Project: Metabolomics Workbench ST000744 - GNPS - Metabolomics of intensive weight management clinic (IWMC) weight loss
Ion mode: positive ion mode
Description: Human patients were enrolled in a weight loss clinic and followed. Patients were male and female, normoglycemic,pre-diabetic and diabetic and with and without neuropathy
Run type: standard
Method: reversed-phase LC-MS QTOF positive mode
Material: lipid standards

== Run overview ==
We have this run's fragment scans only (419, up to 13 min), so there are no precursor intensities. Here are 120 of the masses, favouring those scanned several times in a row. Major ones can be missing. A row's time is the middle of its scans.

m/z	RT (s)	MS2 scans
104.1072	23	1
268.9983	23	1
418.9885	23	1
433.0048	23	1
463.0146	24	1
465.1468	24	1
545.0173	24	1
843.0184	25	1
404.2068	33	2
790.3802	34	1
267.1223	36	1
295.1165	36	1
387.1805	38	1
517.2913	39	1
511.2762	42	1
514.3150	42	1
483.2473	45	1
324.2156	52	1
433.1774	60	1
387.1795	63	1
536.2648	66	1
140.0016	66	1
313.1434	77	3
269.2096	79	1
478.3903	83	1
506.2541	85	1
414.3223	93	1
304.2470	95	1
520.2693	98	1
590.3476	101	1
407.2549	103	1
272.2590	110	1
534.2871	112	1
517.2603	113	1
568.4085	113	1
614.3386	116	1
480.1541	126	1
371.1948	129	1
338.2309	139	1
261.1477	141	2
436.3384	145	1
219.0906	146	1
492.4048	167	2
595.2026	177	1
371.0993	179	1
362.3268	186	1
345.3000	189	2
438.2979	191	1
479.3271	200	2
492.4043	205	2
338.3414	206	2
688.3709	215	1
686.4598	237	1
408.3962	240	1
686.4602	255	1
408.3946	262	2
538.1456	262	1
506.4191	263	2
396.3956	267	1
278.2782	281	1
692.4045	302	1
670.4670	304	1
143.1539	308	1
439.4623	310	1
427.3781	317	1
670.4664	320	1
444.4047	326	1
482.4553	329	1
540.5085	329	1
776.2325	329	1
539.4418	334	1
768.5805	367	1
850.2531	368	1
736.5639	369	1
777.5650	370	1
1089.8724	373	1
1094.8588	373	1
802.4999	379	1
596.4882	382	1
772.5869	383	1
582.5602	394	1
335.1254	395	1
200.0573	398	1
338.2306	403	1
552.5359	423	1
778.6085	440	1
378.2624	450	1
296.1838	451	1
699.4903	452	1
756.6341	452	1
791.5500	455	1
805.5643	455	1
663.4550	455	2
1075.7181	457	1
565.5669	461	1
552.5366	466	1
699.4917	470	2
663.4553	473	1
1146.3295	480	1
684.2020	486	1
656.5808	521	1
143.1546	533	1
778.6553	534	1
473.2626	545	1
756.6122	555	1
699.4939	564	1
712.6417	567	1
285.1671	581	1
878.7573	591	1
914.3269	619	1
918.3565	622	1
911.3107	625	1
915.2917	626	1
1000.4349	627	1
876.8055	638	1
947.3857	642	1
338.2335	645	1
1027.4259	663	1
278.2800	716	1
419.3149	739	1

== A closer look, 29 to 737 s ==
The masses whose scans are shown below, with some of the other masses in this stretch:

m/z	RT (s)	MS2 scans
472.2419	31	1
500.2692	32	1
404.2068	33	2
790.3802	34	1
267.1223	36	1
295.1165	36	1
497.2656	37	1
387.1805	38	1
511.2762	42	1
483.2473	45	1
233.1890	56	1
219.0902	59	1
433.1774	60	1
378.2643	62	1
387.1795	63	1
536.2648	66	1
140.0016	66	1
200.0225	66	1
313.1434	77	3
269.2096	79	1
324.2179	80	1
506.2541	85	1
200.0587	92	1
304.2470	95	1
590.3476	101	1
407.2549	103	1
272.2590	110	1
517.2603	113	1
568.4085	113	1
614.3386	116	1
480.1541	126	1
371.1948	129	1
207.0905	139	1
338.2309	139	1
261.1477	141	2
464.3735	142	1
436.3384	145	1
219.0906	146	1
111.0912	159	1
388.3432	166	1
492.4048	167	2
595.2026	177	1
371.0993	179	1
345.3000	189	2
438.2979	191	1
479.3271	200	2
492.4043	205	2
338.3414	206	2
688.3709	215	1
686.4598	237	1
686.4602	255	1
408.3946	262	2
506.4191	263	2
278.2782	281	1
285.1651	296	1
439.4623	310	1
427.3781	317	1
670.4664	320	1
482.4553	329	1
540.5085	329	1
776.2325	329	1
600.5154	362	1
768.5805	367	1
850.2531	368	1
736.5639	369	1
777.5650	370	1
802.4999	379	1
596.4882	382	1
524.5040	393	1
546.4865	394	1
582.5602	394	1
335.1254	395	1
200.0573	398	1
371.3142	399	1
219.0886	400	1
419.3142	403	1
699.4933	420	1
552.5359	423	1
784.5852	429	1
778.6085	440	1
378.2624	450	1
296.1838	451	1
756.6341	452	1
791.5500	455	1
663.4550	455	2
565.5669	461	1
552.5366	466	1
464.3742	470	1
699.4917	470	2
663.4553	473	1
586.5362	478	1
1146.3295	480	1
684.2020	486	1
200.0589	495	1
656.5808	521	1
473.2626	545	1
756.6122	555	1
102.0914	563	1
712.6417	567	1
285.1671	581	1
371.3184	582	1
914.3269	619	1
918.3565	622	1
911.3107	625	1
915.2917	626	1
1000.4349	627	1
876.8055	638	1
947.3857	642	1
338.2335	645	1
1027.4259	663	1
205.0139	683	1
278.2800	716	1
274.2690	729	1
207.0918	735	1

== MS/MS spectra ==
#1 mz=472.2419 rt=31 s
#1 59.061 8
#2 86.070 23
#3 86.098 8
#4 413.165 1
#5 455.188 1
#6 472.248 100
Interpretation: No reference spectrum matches. No confident formula. Low-mass fragments fit 86.070 C3H8N3+, 59.061 C2H7N2+.

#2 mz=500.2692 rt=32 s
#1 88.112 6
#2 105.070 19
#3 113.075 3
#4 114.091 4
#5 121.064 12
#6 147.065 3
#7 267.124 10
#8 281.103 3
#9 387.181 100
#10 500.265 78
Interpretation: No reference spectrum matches. No confident formula. Low-mass fragments fit 105.070 C8H9+, 88.112 C5H14N+.

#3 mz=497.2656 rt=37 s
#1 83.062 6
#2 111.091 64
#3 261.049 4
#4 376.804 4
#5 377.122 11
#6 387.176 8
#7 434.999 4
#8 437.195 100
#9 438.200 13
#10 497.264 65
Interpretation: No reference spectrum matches. Ranked ion formulas (unconfirmed): C28H37N2O6+ 0.10. Low-mass fragments fit 111.091 C6H11N2+.

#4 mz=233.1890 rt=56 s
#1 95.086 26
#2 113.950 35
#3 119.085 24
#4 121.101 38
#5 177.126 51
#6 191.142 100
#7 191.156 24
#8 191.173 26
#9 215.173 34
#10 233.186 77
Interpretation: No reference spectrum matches. Ranked ion formulas (unconfirmed): C16H25O+ 0.40. Losses from the precursor: C3H6 to 191.142, C4H8 to 177.126. Low-mass fragments fit 121.101 C9H13+, 119.085 C9H11+, 95.086 C7H11+.

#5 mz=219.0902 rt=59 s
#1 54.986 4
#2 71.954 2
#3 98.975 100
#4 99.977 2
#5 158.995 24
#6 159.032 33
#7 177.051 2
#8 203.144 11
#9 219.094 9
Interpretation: Reads as metal adduct ion.

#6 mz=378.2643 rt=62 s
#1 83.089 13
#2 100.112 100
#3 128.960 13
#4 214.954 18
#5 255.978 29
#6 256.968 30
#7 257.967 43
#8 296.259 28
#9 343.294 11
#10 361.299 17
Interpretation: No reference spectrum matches. No confident formula. Low-mass fragments fit 100.112 C6H14N+.

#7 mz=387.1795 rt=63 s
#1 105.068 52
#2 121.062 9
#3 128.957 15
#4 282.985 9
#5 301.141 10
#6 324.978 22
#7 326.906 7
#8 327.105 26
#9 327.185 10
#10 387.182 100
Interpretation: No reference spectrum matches. No confident formula.

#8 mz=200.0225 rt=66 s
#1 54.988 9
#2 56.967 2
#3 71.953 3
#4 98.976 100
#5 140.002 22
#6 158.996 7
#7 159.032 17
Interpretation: Probably not a sample metabolite as such: calcium adduct ion, CaC6H10NO4+.

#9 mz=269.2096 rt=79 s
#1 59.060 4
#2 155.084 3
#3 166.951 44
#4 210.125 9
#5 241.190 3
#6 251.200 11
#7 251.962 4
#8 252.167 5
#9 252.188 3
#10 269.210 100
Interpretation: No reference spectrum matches. No confident formula. Low-mass fragments fit 59.060 C2H7N2+.

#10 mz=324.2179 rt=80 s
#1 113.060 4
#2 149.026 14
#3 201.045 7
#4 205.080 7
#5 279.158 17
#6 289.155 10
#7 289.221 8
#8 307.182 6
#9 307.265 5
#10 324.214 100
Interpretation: Ion formula probably C18H30NO4+. This spectrum alone may not be enough to confirm it.

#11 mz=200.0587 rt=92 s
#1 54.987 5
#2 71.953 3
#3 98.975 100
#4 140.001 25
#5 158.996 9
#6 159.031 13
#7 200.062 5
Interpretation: Probably not a sample metabolite as such: calcium adduct ion, CaC7H14NO3+.

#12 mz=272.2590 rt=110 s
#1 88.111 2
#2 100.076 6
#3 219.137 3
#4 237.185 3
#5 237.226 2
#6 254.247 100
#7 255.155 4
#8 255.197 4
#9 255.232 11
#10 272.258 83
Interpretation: Ion formula probably C16H34NO2+.
Peaks:
  272.258 = precursor
  255.232 = C16H31O2+ loss of NH3
  254.247 = C16H32NO+ loss of H2O
  100.076 = C5H10NO+

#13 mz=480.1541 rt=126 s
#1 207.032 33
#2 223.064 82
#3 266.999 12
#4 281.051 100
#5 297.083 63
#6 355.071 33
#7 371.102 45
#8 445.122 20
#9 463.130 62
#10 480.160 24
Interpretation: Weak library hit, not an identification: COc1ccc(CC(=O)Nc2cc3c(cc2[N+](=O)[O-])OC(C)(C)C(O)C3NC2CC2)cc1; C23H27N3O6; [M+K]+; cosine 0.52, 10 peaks. No confident formula.

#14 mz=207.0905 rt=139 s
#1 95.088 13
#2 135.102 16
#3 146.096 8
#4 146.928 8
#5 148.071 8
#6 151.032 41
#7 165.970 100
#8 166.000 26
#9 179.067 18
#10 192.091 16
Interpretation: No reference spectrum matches. No confident formula. Low-mass fragments fit 135.102 C6H15O3+.

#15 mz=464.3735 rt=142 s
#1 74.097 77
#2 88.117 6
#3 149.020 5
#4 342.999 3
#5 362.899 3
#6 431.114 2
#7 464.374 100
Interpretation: Ion formula probably C28H50NO4+. Class: Steroids and steroid derivatives.
Peaks:
  464.374 = precursor
  74.097 = C4H12N+

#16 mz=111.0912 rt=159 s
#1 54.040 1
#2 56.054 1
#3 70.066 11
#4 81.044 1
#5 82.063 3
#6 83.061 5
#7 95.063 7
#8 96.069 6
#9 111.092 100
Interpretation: Ion formula probably C6H11N2+. This spectrum alone may not be enough to confirm it.

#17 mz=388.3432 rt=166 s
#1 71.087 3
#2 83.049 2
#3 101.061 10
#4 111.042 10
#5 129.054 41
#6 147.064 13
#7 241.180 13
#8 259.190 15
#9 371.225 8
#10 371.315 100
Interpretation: [M+NH4]+ of C22H42O4; probably Di(2-ethylhexyl) adipate, CCCCC(CC)COC(=O)CCCCC(=O)OCC(CC)CCCC or a near isomer. Class: Fatty Acyls.
Peaks:
  371.315 = C22H43O4+ loss of NH3
  259.190 = C14H27O4+
  147.064 = C6H11O4+
  129.054 = C6H9O3+
Ranked candidates for C22H42O4 [M+NH4]+:
  Di(2-ethylhexyl) adipate, CCCCC(CC)COC(=O)CCCCC(=O)OCC(CC)CCCC, p=42%
  Dioctyl adipate, CCCCCCCCOC(=O)CCCCC(=O)OCCCCCCCC, p=7%
  something else, p=51%

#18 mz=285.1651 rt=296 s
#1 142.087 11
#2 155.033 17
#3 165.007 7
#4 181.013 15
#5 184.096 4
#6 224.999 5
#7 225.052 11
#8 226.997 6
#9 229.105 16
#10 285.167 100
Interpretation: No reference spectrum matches. No confident formula. Low-mass fragments fit 142.087 C7H12NO2+.

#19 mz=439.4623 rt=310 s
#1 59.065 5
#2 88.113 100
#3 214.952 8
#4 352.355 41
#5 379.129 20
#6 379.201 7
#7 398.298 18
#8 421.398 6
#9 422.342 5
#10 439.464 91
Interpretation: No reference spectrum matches. Ranked ion formulas (unconfirmed): C28H59N2O+ 0.14. Low-mass fragments fit 88.113 C5H14N+.

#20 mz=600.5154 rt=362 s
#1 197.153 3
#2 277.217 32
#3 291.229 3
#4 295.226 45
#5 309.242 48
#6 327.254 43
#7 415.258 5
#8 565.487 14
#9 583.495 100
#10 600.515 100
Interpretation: Ion C35H70NO6+, likely [M+NH4]+ of C35H66O6; structure open.
Peaks:
  600.515 = precursor
  583.495 = C35H67O6+ loss of NH3
  327.254 = C19H35O4+
  309.242 = C19H33O3+
  295.226 = C18H31O3+
  277.217 = C18H29O2+

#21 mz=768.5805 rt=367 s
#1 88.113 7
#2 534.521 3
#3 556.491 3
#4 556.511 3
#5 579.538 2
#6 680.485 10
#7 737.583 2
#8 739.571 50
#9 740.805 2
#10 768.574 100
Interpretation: Ion formula probably C44H81NO7P+. The selected precursor is its M+2 isotope peak.

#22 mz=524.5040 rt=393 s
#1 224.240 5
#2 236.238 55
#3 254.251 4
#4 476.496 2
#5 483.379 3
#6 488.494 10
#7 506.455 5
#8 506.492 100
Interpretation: Likely the lipid Cer 33:1;O2 (C33H65NO3, [M+H]+).
Peaks:
  506.492 = C33H64NO2+ loss of H2O
  236.238 = C16H30N+

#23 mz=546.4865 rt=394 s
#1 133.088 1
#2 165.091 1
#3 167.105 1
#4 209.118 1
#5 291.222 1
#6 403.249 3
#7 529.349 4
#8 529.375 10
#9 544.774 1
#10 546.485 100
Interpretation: Comes out with scan 22, and together they fit one molecule, C33H65NO3, as [M+H]+ there and [M+Na]+ here. The ion is then C33H65NNaO3+.

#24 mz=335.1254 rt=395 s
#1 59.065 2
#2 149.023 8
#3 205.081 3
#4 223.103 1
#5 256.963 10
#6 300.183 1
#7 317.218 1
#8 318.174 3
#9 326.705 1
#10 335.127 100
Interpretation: The ion is C19H20NaO4+. This ion alone may not settle the call.

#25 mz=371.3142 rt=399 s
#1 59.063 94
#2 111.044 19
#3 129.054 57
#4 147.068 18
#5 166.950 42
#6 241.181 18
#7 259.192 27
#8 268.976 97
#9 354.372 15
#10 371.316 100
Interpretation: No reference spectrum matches. No confident formula.

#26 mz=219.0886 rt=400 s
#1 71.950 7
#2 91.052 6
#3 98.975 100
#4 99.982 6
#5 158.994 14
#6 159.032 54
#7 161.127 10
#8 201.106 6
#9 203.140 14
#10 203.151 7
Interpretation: Reads as metal adduct ion.

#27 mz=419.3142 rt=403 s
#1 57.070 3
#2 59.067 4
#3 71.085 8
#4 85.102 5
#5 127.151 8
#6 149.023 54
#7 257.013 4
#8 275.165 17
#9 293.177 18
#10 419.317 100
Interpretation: Ion formula probably C26H43O4+. This spectrum alone may not be enough to confirm it.
Peaks:
  419.317 = precursor
  275.165 = C17H23O3+
  149.023 = C8H5O3+
  71.085 = C5H11+
  57.070 = C4H9+
Ranked candidates for C26H42O4 [M+H]+:
  Diisononyl phthalate, CC(C)CCCCCCOC(=O)c1ccccc1C(=O)OCCCCCCC(C)C, p=24%
  Bis(3,5,5-trimethylhexyl) phthalate, CC(CCOC(=O)c1ccccc1C(=O)OCCC(C)CC(C)(C)C)CC(C)(C)C, p=3%
  something else, p=73%

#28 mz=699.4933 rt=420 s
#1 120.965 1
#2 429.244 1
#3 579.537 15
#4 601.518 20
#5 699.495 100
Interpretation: Ion C37H73NaO8P+, likely [M+Na]+ of C37H73O8P; structure open. Class: Glycerophospholipids.
Peaks:
  699.495 = precursor
  601.518 = C37H70NaO4+ loss of H3PO4

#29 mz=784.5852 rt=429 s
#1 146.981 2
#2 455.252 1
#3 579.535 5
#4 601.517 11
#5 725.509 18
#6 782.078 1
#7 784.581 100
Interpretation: Ion formula probably C42H84NNaO8P+. Class: Glycerophospholipids.
Peaks:
  784.581 = precursor
  725.509 = C39H75NaO8P+ loss of C3H9N
  146.981 = C2H5NaO4P+

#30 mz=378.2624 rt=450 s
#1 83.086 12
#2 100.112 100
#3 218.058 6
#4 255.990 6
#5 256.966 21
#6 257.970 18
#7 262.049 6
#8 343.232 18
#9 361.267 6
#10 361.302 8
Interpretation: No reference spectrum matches. No confident formula. Low-mass fragments fit 100.112 C6H14N+, 83.086 C6H11+.

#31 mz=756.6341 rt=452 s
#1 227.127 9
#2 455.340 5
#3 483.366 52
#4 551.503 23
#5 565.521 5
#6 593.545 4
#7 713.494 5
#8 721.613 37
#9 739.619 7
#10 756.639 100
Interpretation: Ion formula probably C44H86NO8+.
Peaks:
  756.639 = precursor
  593.545 = C38H73O4+
  565.521 = C36H69O4+
  551.503 = C35H67O4+
  483.366 = C28H51O6+
  227.127 = C12H19O4+

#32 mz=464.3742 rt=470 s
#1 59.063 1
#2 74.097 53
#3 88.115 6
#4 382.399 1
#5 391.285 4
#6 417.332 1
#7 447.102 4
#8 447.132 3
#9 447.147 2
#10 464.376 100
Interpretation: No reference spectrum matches. Ranked ion formulas (unconfirmed): C28H50NO4+ 0.52. The first would be C28H49NO4 as [M+H]+. Assuming C28H50NO4+: fragments: 391.285 C24H39O4+, 74.097 C4H12N+.

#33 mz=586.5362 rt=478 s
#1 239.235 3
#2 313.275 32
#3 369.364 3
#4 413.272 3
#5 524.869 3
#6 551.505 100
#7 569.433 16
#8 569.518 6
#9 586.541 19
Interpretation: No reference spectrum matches. Ranked ion formulas (unconfirmed): C35H72NO5+ 0.21.

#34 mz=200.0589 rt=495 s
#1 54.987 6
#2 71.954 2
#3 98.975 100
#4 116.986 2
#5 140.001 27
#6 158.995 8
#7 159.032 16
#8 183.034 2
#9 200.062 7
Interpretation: Probably not a sample metabolite as such: calcium adduct ion, CaC7H14NO3+.

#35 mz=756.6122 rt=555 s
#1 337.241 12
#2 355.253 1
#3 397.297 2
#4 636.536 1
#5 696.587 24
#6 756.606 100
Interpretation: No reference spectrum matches. Ranked ion formulas (unconfirmed): C47H82NO6+ 0.48. Losses from the precursor: C2H4O2 to 696.587.

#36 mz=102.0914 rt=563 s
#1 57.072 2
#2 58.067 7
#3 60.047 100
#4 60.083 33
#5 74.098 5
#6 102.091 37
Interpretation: Ion formula probably C5H12NO+.

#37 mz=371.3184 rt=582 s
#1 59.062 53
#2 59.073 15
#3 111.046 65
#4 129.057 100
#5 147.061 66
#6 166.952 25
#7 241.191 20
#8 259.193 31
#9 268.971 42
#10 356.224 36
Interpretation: Ion formula probably C22H43O4+. This spectrum alone may not be enough to confirm it.

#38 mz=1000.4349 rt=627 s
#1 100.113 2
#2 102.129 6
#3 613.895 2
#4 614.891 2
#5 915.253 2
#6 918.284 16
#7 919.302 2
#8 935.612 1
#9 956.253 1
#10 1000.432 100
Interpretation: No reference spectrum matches. No confident formula. Low-mass fragments fit 102.129 C6H16N+, 100.113 C6H14N+.

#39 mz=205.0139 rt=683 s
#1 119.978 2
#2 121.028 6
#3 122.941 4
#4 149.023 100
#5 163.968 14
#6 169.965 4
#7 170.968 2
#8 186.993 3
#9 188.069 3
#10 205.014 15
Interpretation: Ion C10H5O5+, likely [M+H]+ of C10H4O5; structure open.
Peaks:
  205.014 = precursor
  149.023 = C8H5O3+ loss of C2O2
  121.028 = C7H5O2+ loss of C3O3
Ranked candidates for C10H4O5 [M+H]+:
  c1ccc2c(c1)Oc1c3oc(c1O2)OO3, p=12%
  something else, p=88%

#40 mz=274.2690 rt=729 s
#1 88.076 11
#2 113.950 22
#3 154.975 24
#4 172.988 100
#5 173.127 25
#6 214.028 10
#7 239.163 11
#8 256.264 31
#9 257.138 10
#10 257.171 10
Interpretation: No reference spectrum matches. No confident formula.

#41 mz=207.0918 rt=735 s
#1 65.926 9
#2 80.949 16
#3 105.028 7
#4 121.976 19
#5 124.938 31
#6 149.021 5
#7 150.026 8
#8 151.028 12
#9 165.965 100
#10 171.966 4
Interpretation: Probably not a sample metabolite as such: calcium adduct ion, CaC8H18NONa+.

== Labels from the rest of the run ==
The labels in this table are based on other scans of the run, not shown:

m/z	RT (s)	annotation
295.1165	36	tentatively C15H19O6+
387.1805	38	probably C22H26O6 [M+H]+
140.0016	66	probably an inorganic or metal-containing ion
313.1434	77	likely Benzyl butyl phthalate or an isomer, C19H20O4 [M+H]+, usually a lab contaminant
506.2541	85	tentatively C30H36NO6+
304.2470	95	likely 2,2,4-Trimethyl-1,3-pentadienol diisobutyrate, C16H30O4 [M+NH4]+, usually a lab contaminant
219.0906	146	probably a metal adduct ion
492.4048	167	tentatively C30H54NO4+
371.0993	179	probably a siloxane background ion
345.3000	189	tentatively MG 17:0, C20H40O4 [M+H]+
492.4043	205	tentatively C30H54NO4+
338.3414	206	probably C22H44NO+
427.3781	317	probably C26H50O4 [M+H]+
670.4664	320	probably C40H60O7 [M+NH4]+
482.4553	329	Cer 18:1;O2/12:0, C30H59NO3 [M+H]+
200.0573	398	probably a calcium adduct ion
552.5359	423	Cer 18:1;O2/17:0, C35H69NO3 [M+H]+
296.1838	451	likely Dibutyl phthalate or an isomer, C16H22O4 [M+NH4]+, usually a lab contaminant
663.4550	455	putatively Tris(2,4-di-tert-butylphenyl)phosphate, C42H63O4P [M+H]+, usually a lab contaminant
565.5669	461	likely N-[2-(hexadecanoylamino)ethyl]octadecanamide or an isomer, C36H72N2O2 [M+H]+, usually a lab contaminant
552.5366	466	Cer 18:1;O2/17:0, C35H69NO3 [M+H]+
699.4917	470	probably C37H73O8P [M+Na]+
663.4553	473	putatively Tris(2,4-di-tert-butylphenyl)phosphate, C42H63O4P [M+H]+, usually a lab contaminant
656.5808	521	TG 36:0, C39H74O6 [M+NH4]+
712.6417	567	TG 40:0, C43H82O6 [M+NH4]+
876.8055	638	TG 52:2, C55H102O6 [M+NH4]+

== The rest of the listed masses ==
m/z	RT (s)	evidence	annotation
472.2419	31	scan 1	not assigned
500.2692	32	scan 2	not assigned
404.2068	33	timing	probably [M+NH4]+ of the molecule that gives 387.1805 (C22H26O6)
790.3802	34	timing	probably [2M+NH4]+ of the molecule that gives 387.1805 (C22H26O6)
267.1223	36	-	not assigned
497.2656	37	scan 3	not assigned
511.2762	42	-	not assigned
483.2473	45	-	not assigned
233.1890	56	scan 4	not assigned
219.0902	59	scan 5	probably a metal adduct ion
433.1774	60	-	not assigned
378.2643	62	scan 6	not assigned
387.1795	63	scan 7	not assigned
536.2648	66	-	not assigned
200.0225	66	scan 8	probably a calcium adduct ion
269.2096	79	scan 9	not assigned
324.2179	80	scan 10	tentatively C18H30NO4+
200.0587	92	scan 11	probably a calcium adduct ion
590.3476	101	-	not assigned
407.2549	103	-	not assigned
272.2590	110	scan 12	tentatively C16H34NO2+
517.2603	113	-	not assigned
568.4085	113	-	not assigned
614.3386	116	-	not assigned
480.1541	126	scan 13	not assigned
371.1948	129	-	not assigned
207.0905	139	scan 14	not assigned
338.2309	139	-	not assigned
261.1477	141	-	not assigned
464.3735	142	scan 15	tentatively C28H50NO4+
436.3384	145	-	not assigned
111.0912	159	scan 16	tentatively C6H11N2+
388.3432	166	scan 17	likely Di(2-ethylhexyl) adipate or an isomer, C22H42O4 [M+NH4]+, usually a lab contaminant
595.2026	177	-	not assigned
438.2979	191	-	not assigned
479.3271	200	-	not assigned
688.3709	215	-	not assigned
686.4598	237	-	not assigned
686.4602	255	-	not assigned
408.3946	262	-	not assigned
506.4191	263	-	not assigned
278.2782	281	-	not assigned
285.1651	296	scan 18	not assigned
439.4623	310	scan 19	not assigned
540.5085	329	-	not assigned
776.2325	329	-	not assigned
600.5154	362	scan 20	probably C35H66O6 [M+NH4]+
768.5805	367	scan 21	perhaps an isotope peak of C44H81NO7P+
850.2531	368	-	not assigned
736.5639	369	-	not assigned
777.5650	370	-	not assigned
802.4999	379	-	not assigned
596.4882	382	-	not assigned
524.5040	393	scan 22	likely Cer 33:1;O2, C33H65NO3 [M+H]+
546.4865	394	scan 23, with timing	probably [M+Na]+ of the molecule that gives 524.5040 (likely Cer 33:1;O2)
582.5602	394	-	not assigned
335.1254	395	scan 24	probably C19H20NaO4+
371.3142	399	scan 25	not assigned
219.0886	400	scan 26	probably a metal adduct ion
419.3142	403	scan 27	tentatively C26H43O4+
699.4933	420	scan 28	probably C37H73O8P [M+Na]+
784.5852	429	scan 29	tentatively C42H84NNaO8P+
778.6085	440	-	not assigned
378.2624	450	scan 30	not assigned
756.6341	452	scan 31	tentatively C44H86NO8+
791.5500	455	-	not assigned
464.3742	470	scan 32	not assigned
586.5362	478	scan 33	not assigned
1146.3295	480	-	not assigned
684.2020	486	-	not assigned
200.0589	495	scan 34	probably a calcium adduct ion
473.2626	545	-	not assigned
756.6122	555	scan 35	not assigned
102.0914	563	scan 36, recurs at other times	tentatively C5H12NO+ (perhaps background, or a peak's tail)
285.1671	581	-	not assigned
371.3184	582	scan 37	tentatively C22H43O4+
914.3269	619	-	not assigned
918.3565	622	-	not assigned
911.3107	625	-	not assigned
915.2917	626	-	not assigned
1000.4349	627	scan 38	not assigned
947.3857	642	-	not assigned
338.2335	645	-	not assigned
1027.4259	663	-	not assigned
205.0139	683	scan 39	probably C10H4O5 [M+H]+
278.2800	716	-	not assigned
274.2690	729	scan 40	not assigned
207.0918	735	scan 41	probably a calcium adduct ion

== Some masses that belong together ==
- At 38 s, 3 masses probably come from one molecule, C22H26O6: 387.1805 [M+H]+, 404.2068 [M+NH4]+ and 790.3802 [2M+NH4]+.
- At 393 s, 2 masses probably come from one molecule, likely Cer 33:1;O2 (C33H65NO3): 524.5040 [M+H]+ and 546.4865 [M+Na]+.